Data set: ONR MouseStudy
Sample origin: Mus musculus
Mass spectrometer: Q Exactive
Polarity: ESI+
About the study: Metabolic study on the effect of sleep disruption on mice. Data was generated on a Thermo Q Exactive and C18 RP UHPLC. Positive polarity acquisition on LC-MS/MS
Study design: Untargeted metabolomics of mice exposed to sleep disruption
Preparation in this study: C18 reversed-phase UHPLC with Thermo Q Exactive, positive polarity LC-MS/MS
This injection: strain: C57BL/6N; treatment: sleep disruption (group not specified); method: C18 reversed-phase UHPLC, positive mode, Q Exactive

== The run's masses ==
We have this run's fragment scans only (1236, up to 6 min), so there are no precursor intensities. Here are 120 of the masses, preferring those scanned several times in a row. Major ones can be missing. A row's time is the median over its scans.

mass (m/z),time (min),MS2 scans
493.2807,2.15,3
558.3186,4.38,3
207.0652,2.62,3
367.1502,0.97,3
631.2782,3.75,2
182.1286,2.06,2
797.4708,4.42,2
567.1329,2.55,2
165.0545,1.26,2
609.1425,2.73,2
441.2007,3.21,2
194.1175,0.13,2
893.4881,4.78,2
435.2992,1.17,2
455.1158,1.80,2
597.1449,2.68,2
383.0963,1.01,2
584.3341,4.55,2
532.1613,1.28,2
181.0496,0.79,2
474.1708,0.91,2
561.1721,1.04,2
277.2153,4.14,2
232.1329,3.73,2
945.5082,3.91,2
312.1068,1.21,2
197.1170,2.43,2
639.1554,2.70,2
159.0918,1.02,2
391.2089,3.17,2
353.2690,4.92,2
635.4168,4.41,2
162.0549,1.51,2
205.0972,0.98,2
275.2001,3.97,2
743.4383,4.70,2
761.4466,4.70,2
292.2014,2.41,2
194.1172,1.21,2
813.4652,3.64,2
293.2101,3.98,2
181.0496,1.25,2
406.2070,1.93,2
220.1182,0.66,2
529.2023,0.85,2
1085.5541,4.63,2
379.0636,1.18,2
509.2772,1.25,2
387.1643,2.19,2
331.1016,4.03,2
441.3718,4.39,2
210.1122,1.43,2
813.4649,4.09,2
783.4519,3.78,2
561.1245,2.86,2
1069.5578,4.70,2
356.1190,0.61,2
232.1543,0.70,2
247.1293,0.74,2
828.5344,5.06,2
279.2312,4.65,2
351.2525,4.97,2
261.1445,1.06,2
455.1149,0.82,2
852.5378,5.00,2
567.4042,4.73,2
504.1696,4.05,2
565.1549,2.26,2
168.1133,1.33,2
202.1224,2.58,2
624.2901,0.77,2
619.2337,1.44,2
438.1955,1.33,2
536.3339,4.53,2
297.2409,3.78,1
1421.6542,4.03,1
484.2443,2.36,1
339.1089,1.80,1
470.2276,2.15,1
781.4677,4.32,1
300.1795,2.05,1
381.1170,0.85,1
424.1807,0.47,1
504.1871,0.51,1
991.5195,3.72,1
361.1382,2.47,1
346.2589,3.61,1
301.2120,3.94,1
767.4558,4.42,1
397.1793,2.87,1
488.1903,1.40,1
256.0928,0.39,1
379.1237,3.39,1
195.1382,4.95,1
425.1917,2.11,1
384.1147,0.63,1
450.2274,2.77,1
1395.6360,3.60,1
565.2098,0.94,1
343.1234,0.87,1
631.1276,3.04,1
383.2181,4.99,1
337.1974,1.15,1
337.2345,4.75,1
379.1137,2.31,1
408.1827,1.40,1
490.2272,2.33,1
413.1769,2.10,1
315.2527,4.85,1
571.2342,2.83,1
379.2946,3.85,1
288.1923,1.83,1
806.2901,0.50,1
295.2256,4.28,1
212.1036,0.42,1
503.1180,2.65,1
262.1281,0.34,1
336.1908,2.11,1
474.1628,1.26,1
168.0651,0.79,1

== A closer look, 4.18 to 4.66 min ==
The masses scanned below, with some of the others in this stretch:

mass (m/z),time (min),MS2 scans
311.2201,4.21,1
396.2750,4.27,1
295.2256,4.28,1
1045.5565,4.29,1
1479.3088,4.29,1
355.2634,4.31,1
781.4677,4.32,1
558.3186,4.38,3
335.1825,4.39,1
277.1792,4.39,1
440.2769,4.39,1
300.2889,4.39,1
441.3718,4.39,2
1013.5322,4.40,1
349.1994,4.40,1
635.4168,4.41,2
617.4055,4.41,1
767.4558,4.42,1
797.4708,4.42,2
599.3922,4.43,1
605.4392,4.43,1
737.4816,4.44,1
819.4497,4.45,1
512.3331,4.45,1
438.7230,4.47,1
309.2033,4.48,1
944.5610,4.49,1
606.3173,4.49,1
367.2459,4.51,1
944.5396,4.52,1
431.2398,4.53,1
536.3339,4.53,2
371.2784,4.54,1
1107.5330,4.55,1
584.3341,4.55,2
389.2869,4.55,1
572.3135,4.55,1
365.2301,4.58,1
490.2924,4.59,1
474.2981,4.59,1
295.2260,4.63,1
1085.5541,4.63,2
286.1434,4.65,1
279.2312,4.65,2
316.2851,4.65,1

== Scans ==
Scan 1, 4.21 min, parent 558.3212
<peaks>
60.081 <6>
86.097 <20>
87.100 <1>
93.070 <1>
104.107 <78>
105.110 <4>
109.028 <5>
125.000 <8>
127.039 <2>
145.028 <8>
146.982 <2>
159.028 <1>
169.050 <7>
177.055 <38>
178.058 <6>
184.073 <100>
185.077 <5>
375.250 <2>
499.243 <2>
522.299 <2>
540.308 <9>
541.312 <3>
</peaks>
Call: Tentatively the lipid LPC 20:5;O (C28H48NO8P, [M+H]+).
Peak assignments:
- 540.308: C28H47NO7P+
- 184.073: C5H15NO4P+
- 177.055: C10H9O3+
- 169.050: C8H9O4+
- 145.028: C9H5O2+
- 125.000: C2H6O4P+
- 109.028: C6H5O2+
- 104.107: C5H14NO+
- 86.097: C5H12N+
- 60.081: C3H10N+

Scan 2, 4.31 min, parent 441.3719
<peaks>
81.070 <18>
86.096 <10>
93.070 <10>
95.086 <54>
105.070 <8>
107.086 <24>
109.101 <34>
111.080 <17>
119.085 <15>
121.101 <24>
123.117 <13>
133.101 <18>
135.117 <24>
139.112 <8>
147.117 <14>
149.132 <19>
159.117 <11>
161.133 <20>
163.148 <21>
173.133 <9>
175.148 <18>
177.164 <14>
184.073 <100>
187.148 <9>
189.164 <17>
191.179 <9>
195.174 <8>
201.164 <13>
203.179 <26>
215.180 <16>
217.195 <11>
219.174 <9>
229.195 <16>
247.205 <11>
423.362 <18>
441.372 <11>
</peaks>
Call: Mass differences fit H2O to 423.362. By mass alone: 173.133 C13H17+, 163.148 C12H19+, 161.133 C12H17+, 159.117 C12H15+, 149.132 C11H17+, 147.117 C11H15+, 139.112 C9H15O+, 135.117 C10H15+, 133.101 C10H13+, 123.117 C9H15+, 121.101 C9H13+, 119.085 C9H11+, 109.101 C8H13+, 107.086 C8H11+, 105.070 C8H9+, 95.086 C7H11+, 93.070 C7H9+, 86.096 C5H12N+, 81.070 C6H9+. No formula scored well. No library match.

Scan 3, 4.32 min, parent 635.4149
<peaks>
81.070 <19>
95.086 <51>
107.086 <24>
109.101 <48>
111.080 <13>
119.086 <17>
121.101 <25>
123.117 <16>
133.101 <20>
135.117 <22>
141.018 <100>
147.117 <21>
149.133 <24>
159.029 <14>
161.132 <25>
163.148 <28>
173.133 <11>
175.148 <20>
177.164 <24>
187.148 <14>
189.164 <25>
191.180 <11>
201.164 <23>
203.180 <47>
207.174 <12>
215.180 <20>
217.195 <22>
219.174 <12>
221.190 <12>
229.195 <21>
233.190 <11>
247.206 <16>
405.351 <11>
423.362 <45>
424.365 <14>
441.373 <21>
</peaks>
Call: Ion C36H59O9+, likely [M+H]+ of C36H58O9; structure open.
Chance of each structure for C36H58O9 [M+H]+:
- soyasapogenol B 3-O-beta-glucuronide, CC1(C)CC(O)C2(C)CCC3(C)C(=CCC4C5(C)CCC(OC6OC(C(=O)O)C(O)C(O)C6O)C(C)(CO)C5CCC43C)C2C1 0.17
- none of these 0.83
Peak assignments:
- 441.373: C30H49O2+
- 423.362: C30H47O+
- 405.351: C30H45+
- 247.206: C17H27O+
- 233.190: C16H25O+
- 229.195: C17H25+
- 221.190: C15H25O+
- 219.174: C15H23O+
- 217.195: C16H25+
- 215.180: C16H23+
- 207.174: C14H23O+
- 203.180: C15H23+
- 201.164: C15H21+
- 191.180: C14H23+
- 189.164: C14H21+
- 187.148: C14H19+
- 177.164: C13H21+
- 175.148: C13H19+
- 173.133: C13H17+
- 163.148: C12H19+
- 161.132: C12H17+
- 159.029: C6H7O5+
- 149.133: C11H17+
- 147.117: C11H15+
- 141.018: C6H5O4+
- 135.117: C10H15+
- 133.101: C10H13+
- 123.117: C9H15+
- 121.101: C9H13+
- 119.086: C9H11+
- 111.080: C7H11O+
- 109.101: C8H13+
- 107.086: C8H11+
- 95.086: C7H11+
- 81.070: C6H9+

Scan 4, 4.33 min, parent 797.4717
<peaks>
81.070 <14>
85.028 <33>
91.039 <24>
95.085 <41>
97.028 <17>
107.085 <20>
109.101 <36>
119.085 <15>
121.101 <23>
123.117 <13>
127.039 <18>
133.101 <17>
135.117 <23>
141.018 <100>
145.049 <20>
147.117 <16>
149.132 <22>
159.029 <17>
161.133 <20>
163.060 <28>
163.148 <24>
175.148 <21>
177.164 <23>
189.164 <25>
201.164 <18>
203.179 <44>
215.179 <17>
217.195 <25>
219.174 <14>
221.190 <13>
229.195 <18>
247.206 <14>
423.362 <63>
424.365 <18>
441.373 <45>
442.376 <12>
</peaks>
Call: [M+H]+ of C42H68O14; a weak lead is Soyasaponin III, CC1(C)CC(O)C2(C)CCC3(C)C(=CCC4C5(C)CCC(OC6OC(C(=O)O)C(O)C(O)C6OC6OC(CO)C(O)C(O)C6O)C(C)(CO)C5CCC43C)C2C1 or something close to it.
Chance of each structure for C42H68O14 [M+H]+:
- Soyasaponin III, CC1(C)CC(O)C2(C)CCC3(C)C(=CCC4C5(C)CCC(OC6OC(C(=O)O)C(O)C(O)C6OC6OC(CO)C(O)C(O)C6O)C(C)(CO)C5CCC43C)C2C1 0.29
- none of these 0.71
Peak assignments:
- 441.373: C30H49O2+
- 423.362: C30H47O+
- 247.206: C17H27O+
- 229.195: C17H25+
- 221.190: C15H25O+
- 219.174: C15H23O+
- 217.195: C16H25+
- 215.179: C16H23+
- 203.179: C15H23+
- 201.164: C15H21+
- 189.164: C14H21+
- 177.164: C13H21+
- 175.148: C13H19+
- 163.148: C12H19+
- 163.060: C6H11O5+
- 161.133: C12H17+
- 159.029: C6H7O5+
- 149.132: C11H17+
- 147.117: C11H15+
- 145.049: C6H9O4+
- 141.018: C6H5O4+
- 135.117: C10H15+
- 133.101: C10H13+
- 127.039: C6H7O3+
- 123.117: C9H15+
- 121.101: C9H13+
- 119.085: C9H11+
- 109.101: C8H13+
- 107.085: C8H11+
- 97.028: C5H5O2+
- 95.085: C7H11+
- 91.039: C3H7O3+
- 85.028: C4H5O2+
- 81.070: C6H9+

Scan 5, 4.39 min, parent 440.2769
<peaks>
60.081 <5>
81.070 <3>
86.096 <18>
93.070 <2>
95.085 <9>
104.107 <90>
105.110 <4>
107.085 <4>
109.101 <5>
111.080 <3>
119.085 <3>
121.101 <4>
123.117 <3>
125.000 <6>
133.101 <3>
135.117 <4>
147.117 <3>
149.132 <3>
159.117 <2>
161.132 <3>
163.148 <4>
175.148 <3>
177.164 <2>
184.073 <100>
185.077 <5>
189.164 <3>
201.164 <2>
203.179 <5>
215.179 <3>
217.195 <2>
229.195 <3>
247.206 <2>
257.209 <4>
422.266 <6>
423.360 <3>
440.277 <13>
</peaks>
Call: Fragments are those of a lysophosphatidylcholine. Mass fits LPC 12:0, C20H42NO7P, as [M+H]+.
Peak assignments:
- 440.277: precursor
- 422.266: C20H41NO6P+
- 203.179: C15H23+
- 184.073: C5H15NO4P+
- 125.000: C2H6O4P+
- 109.101: C8H13+
- 104.107: C5H14NO+
- 95.085: C7H11+
- 86.096: C5H12N+
- 60.081: C3H10N+

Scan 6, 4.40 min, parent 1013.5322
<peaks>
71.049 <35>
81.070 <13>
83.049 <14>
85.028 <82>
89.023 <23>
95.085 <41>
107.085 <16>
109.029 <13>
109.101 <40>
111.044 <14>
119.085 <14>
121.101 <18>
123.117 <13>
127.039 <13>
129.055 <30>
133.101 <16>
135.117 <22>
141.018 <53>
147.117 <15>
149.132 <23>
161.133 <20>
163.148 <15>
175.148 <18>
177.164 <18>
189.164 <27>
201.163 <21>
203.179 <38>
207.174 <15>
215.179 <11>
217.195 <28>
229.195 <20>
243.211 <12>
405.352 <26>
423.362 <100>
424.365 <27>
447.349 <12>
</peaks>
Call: Composition C51H81O20+; not identified further.
Chance of each structure for C51H80O20 [M+H]+:
- CC1OC(OC2C(OC3C(OC4CCC5(C)C(CCC6(C)C5CC=C5C7CC(C)(C)CC(OC=CC(=O)O)C7(C)CCC56C)C4(C)CO)OC(C(=O)O)C(O)C3O)OC(CO)C(O)C2O)C(O)C(O)C1O 0.19
- none of these 0.81
Peak assignments:
- 447.349: C28H47O4+
- 423.362: C30H47O+
- 405.352: C30H45+
- 243.211: C18H27+
- 229.195: C17H25+
- 217.195: C16H25+
- 215.179: C16H23+
- 207.174: C14H23O+
- 203.179: C15H23+
- 201.163: C15H21+
- 189.164: C14H21+
- 177.164: C13H21+
- 175.148: C13H19+
- 163.148: C12H19+
- 161.133: C12H17+
- 149.132: C11H17+
- 147.117: C11H15+
- 141.018: C6H5O4+
- 135.117: C10H15+
- 133.101: C10H13+
- 129.055: C6H9O3+
- 127.039: C6H7O3+
- 123.117: C9H15+
- 121.101: C9H13+
- 119.085: C9H11+
- 111.044: C6H7O2+
- 109.101: C8H13+
- 109.029: C6H5O2+
- 107.085: C8H11+
- 95.085: C7H11+
- 89.023: C3H5O3+
- 85.028: C4H5O2+
- 83.049: C5H7O+
- 81.070: C6H9+
- 71.049: C4H7O+

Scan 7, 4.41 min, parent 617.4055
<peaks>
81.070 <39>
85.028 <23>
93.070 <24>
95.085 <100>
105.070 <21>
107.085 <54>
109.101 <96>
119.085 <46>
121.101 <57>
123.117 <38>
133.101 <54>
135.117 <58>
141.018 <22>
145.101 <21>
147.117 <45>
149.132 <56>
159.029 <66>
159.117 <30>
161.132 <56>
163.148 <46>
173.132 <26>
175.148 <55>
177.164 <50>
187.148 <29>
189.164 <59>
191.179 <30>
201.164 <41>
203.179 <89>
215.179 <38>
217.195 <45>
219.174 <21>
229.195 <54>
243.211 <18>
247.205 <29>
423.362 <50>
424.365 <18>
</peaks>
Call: Comes out with scan 3, and together they fit one molecule, C36H58O9, as [M+H]+ there and [M+H-H2O]+ here. So this ion is probably C36H57O8+.
Peak assignments:
- 423.362: C30H47O+
- 247.205: C17H27O+
- 229.195: C17H25+
- 219.174: C15H23O+
- 217.195: C16H25+
- 215.179: C16H23+
- 203.179: C15H23+
- 201.164: C15H21+
- 191.179: C14H23+
- 189.164: C14H21+
- 187.148: C14H19+
- 177.164: C13H21+
- 175.148: C13H19+
- 173.132: C13H17+
- 163.148: C12H19+
- 161.132: C12H17+
- 159.117: C12H15+
- 159.029: C6H7O5+
- 149.132: C11H17+
- 147.117: C11H15+
- 145.101: C11H13+
- 141.018: C6H5O4+
- 135.117: C10H15+
- 133.101: C10H13+
- 123.117: C9H15+
- 121.101: C9H13+
- 119.085: C9H11+
- 109.101: C8H13+
- 107.085: C8H11+
- 105.070: C8H9+
- 95.085: C7H11+
- 93.070: C7H9+
- 85.028: C4H5O2+
- 81.070: C6H9+

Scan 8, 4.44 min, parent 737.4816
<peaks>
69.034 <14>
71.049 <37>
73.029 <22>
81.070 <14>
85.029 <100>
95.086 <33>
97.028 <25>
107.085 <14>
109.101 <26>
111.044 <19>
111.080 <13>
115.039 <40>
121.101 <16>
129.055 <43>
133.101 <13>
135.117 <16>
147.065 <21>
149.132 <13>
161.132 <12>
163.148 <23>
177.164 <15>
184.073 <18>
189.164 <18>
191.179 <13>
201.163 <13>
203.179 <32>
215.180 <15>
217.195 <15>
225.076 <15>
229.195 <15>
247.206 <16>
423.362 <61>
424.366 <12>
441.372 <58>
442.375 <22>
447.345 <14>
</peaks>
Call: Level 3: related to the [M+H]+ ion of alpha-Hederin, CC1OC(OC2C(OC3CCC4(C)C(CCC5(C)C4CC=C4C6CC(C)(C)CCC6(C(=O)O)CCC45C)C3(C)CO)OCC(O)C2O)C(O)C(O)C1O, with +H2 -O (-13.9793 Da). Formula C41H68O11, [M+H]+. Likely change: a carbonyl reduced to CH2. Treat the relationship as a lead only.
Peak assignments:
- 441.372: C30H49O2+
- 423.362: C30H47O+
- 225.076: C11H13O5+
- 215.180: C16H23+
- 203.179: C15H23+
- 201.163: C15H21+
- 191.179: C14H23+
- 189.164: C14H21+
- 177.164: C13H21+
- 163.148: C12H19+
- 161.132: C12H17+
- 149.132: C11H17+
- 147.065: C6H11O4+
- 135.117: C10H15+
- 133.101: C10H13+
- 129.055: C6H9O3+
- 121.101: C9H13+
- 115.039: C5H7O3+
- 111.080: C7H11O+
- 111.044: C6H7O2+
- 109.101: C8H13+
- 107.085: C8H11+
- 97.028: C5H5O2+
- 95.086: C7H11+
- 85.029: C4H5O2+
- 81.070: C6H9+
- 71.049: C4H7O+

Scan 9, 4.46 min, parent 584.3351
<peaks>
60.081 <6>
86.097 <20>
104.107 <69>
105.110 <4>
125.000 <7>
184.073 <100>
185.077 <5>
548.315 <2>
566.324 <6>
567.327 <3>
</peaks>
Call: Tentatively the lipid LPC 22:6;O (C30H50NO8P, [M+H]+).
Peak assignments:
- 566.324: C30H49NO7P+
- 184.073: C5H15NO4P+
- 125.000: C2H6O4P+
- 104.107: C5H14NO+
- 86.097: C5H12N+
- 60.081: C3H10N+

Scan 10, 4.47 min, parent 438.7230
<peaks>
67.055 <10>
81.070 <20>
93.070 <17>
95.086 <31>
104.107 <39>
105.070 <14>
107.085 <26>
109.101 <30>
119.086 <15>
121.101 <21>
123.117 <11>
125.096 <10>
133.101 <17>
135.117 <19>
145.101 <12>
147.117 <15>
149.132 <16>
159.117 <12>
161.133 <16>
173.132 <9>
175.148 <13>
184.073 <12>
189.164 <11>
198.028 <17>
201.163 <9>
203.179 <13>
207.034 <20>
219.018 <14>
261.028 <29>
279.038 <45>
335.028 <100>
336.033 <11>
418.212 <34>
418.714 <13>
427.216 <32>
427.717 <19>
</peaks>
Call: By mass alone: 173.132 C13H17+, 161.133 C12H17+, 159.117 C12H15+, 149.132 C11H17+, 147.117 C11H15+, 145.101 C11H13+, 135.117 C10H15+, 133.101 C10H13+, 123.117 C9H15+, 121.101 C9H13+, 119.086 C9H11+, 109.101 C8H13+, 107.085 C8H11+, 105.070 C8H9+, 104.107 C5H14NO+, 95.086 C7H11+, 93.070 C7H9+, 81.070 C6H9+, 67.055 C5H7+. Often a marker: 104.107 (choline); isomers are possible. No formula scored well. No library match.

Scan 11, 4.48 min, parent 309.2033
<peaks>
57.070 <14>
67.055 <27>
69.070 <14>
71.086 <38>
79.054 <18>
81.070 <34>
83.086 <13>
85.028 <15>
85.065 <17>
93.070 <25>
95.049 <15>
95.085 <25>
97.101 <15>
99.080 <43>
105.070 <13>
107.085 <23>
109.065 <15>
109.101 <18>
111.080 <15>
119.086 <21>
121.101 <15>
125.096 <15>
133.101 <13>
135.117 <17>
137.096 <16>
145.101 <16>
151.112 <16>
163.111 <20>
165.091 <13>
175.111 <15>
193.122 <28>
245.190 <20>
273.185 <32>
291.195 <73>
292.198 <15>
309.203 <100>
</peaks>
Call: By mass alone: 109.101 C8H13+, 107.085 C8H11+, 105.070 C8H9+, 97.101 C7H13+, 95.085 C7H11+, 95.049 C6H7O+, 93.070 C7H9+, 85.065 C5H9O+, 85.028 C4H5O2+, 83.086 C6H11+, 81.070 C6H9+, 79.054 C6H7+, 71.086 C5H11+, 69.070 C5H9+, 67.055 C5H7+, 57.070 C4H9+. No formula scored well. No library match.

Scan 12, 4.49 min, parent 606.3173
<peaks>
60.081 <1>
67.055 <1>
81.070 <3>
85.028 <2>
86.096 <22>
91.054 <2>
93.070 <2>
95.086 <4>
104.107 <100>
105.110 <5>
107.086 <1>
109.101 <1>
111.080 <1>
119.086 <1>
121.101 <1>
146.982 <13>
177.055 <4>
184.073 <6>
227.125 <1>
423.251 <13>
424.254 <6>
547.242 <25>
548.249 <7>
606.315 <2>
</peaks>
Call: Appears at about the same time as scan 9, and the two masses fit one molecule, C30H50NO8P, as [M+H]+ there and [M+Na]+ here. Tentatively the lipid PC 22:5 (C30H50NO8P, [M+Na]+).
Peak assignments:
- 606.315: precursor
- 547.242: C27H41NaO8P+
- 146.982: C2H5NaO4P+
- 104.107: C5H14NO+
- 86.096: C5H12N+

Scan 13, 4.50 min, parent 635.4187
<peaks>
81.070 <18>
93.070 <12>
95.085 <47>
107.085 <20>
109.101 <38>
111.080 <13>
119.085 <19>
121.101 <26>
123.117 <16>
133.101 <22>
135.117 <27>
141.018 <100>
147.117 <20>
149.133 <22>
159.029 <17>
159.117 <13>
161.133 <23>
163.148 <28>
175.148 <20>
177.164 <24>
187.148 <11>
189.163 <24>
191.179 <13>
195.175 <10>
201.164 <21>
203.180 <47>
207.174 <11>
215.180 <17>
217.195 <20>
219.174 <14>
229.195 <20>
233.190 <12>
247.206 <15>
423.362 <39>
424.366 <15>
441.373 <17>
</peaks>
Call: Ion C36H59O9+, likely [M+H]+ of C36H58O9; structure open.
Chance of each structure for C36H58O9 [M+H]+:
- soyasapogenol B 3-O-beta-glucuronide, CC1(C)CC(O)C2(C)CCC3(C)C(=CCC4C5(C)CCC(OC6OC(C(=O)O)C(O)C(O)C6O)C(C)(CO)C5CCC43C)C2C1 0.17
- none of these 0.83
Peak assignments:
- 441.373: C30H49O2+
- 423.362: C30H47O+
- 247.206: C17H27O+
- 233.190: C16H25O+
- 229.195: C17H25+
- 219.174: C15H23O+
- 217.195: C16H25+
- 215.180: C16H23+
- 207.174: C14H23O+
- 203.180: C15H23+
- 201.164: C15H21+
- 195.175: C13H23O+
- 191.179: C14H23+
- 189.163: C14H21+
- 187.148: C14H19+
- 177.164: C13H21+
- 175.148: C13H19+
- 163.148: C12H19+
- 161.133: C12H17+
- 159.117: C12H15+
- 159.029: C6H7O5+
- 149.133: C11H17+
- 147.117: C11H15+
- 141.018: C6H5O4+
- 135.117: C10H15+
- 133.101: C10H13+
- 123.117: C9H15+
- 121.101: C9H13+
- 119.085: C9H11+
- 111.080: C7H11O+
- 109.101: C8H13+
- 107.085: C8H11+
- 95.085: C7H11+
- 93.070: C7H9+
- 81.070: C6H9+

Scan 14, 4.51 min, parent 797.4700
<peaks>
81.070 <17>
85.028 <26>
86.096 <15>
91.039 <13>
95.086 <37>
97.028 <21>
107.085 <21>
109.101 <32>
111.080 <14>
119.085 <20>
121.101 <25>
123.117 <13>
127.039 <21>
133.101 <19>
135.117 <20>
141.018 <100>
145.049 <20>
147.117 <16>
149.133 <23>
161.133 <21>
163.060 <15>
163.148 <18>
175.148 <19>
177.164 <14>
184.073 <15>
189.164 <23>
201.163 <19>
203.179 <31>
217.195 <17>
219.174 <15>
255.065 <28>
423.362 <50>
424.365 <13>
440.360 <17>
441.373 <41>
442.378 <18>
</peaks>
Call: By mass alone: 163.148 C12H19+, 161.133 C12H17+, 149.133 C11H17+, 147.117 C11H15+, 135.117 C10H15+, 133.101 C10H13+, 123.117 C9H15+, 121.101 C9H13+, 119.085 C9H11+, 109.101 C8H13+, 107.085 C8H11+, 95.086 C7H11+, 91.039 C3H7O3+, 86.096 C5H12N+, 85.028 C4H5O2+, 81.070 C6H9+. No formula scored well. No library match.

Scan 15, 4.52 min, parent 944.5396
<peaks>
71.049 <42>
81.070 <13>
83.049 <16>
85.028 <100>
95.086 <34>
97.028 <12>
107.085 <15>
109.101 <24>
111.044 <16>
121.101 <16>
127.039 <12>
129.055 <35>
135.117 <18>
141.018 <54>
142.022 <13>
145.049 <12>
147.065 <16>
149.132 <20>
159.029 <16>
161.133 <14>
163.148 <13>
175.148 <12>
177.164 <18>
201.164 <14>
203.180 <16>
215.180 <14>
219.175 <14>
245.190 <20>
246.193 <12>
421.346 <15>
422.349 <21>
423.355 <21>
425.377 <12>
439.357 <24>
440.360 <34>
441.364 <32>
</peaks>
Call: By mass alone: 163.148 C12H19+, 161.133 C12H17+, 149.132 C11H17+, 135.117 C10H15+, 121.101 C9H13+, 109.101 C8H13+, 107.085 C8H11+, 95.086 C7H11+, 85.028 C4H5O2+, 83.049 C5H7O+, 81.070 C6H9+, 71.049 C4H7O+. No formula scored well. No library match.

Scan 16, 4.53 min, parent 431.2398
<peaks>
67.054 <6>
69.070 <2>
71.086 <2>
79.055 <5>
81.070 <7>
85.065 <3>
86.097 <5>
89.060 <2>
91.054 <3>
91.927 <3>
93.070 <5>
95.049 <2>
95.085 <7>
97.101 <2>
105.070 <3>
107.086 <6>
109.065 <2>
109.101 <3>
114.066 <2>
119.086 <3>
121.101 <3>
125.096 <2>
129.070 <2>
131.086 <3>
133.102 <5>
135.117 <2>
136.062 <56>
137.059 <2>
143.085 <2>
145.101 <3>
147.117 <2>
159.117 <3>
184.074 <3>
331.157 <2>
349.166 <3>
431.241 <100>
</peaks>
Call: Best ion formula, uncertain: C23H36NaO6+. This scan alone may not settle the call.

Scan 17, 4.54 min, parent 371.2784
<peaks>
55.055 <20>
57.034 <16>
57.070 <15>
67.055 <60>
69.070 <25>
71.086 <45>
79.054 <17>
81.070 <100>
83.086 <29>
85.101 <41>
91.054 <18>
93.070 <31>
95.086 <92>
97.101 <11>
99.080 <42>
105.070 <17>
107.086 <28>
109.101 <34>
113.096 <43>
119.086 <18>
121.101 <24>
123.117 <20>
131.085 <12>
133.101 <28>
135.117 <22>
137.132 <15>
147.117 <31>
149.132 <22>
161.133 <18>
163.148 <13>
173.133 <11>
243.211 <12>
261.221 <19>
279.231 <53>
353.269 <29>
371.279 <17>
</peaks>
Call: Composition C21H39O5+; not identified further.
Peak assignments:
- 371.279: precursor
- 353.269: C21H37O4+
- 279.231: C18H31O2+
- 261.221: C18H29O+
- 243.211: C18H27+
- 173.133: C13H17+
- 163.148: C12H19+
- 161.133: C12H17+
- 149.132: C11H17+
- 147.117: C11H15+
- 137.132: C10H17+
- 135.117: C10H15+
- 133.101: C10H13+
- 131.085: C10H11+
- 123.117: C9H15+
- 121.101: C9H13+
- 119.086: C9H11+
- 113.096: C7H13O+
- 109.101: C8H13+
- 107.086: C8H11+
- 105.070: C8H9+
- 99.080: C6H11O+
- 97.101: C7H13+
- 95.086: C7H11+
- 93.070: C7H9+
- 91.054: C7H7+
- 85.101: C6H13+
- 83.086: C6H11+
- 81.070: C6H9+
- 79.054: C6H7+
- 71.086: C5H11+
- 69.070: C5H9+
- 67.055: C5H7+
- 57.070: C4H9+
- 57.034: C3H5O+
- 55.055: C4H7+

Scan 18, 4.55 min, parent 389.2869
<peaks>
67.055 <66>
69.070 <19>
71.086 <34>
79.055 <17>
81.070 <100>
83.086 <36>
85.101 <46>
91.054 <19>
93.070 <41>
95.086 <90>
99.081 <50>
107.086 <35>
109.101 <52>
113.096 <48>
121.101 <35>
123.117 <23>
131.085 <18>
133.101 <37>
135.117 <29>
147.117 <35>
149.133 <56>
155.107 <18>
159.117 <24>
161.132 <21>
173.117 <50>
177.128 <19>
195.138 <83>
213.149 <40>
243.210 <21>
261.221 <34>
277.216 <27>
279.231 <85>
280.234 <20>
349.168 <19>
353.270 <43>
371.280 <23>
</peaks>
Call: Ion C21H41O6+, likely [M+H]+ of C21H40O6; structure open. Likely class: Fatty Acyls.
Peak assignments:
- 371.280: C21H39O5+
- 353.270: C21H37O4+
- 279.231: C18H31O2+
- 277.216: C18H29O2+
- 261.221: C18H29O+
- 243.210: C18H27+
- 213.149: C12H21O3+
- 195.138: C12H19O2+
- 177.128: C12H17O+
- 173.117: C9H17O3+
- 161.132: C12H17+
- 159.117: C12H15+
- 155.107: C9H15O2+
- 149.133: C11H17+
- 147.117: C11H15+
- 135.117: C10H15+
- 133.101: C10H13+
- 131.085: C10H11+
- 123.117: C9H15+
- 121.101: C9H13+
- 113.096: C7H13O+
- 109.101: C8H13+
- 107.086: C8H11+
- 99.081: C6H11O+
- 95.086: C7H11+
- 93.070: C7H9+
- 91.054: C7H7+
- 85.101: C6H13+
- 83.086: C6H11+
- 81.070: C6H9+
- 79.055: C6H7+
- 71.086: C5H11+
- 69.070: C5H9+
- 67.055: C5H7+

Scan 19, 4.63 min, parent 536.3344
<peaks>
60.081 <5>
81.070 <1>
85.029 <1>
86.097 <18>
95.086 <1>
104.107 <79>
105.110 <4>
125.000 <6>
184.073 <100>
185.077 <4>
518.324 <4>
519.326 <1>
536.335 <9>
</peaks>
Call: Tentatively the lipid LPC 18:2;O (C26H50NO8P, [M+H]+).
Peak assignments:
- 536.335: precursor
- 518.324: C26H49NO7P+
- 184.073: C5H15NO4P+
- 125.000: C2H6O4P+
- 104.107: C5H14NO+
- 86.097: C5H12N+
- 60.081: C3H10N+

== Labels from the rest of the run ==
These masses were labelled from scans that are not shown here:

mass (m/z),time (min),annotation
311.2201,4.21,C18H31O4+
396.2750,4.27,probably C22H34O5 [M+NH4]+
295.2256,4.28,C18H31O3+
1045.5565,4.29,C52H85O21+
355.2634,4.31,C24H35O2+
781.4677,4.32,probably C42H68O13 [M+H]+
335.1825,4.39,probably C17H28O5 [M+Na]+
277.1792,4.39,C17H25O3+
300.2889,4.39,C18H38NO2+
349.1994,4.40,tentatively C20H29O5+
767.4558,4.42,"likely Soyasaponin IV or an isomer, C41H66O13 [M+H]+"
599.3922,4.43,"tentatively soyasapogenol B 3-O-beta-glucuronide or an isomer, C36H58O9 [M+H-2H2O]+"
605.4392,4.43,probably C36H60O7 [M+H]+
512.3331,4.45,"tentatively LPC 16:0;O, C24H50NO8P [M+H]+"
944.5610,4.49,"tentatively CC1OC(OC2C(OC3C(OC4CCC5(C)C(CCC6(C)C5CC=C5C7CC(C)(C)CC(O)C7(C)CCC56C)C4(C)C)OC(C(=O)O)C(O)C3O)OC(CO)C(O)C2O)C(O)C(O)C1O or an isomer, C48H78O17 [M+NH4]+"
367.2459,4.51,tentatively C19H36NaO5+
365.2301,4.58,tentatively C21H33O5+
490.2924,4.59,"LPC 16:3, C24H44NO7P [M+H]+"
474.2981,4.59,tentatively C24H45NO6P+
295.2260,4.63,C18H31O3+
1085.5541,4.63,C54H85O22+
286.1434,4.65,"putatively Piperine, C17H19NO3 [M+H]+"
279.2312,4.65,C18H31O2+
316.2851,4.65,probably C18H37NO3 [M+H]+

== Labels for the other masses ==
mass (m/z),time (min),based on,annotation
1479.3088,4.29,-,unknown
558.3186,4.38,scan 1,"tentatively LPC 20:5;O, C28H48NO8P [M+H]+"
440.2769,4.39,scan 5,"LPC 12:0, C20H42NO7P [M+H]+"
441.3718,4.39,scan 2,unknown
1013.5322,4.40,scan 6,C51H81O20+
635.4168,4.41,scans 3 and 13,probably C36H58O9 [M+H]+
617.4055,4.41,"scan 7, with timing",probably [M+H-H2O]+ of the molecule that gives 635.4168 (C36H58O9)
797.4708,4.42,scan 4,"tentatively Soyasaponin III or an isomer, C42H68O14 [M+H]+"
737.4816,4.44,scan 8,probably C41H68O11 [M+H]+
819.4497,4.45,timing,probably [M+Na]+ of the molecule that gives 797.4708 (tentatively Soyasaponin III or an isomer)
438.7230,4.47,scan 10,unknown
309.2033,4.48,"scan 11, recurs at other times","unknown (perhaps background, or a peak's tail)"
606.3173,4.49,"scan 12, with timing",probably [M+Na]+ of the molecule that gives 584.3341 (tentatively LPC 22:6;O)
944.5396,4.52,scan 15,unknown
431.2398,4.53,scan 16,tentatively C23H36NaO6+
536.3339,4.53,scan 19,"tentatively LPC 18:2;O, C26H50NO8P [M+H]+"
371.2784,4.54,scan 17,C21H39O5+
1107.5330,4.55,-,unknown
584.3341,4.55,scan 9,"tentatively LPC 22:6;O, C30H50NO8P [M+H]+"
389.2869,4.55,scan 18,probably C21H40O6 [M+H]+
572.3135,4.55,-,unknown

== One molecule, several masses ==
- At 4.41 min, 2 masses probably come from one molecule, C36H58O9: 635.4168 [M+H]+ and 617.4055 [M+H-H2O]+.
- At 4.42 min, 2 masses probably come from one molecule, tentatively Soyasaponin III or an isomer (C42H68O14): 797.4708 [M+H]+ and 819.4497 [M+Na]+.
- At 4.55 min, 2 masses probably come from one molecule, tentatively LPC 22:6;O (C30H50NO8P): 584.3341 [M+H]+ and 606.3173 [M+Na]+.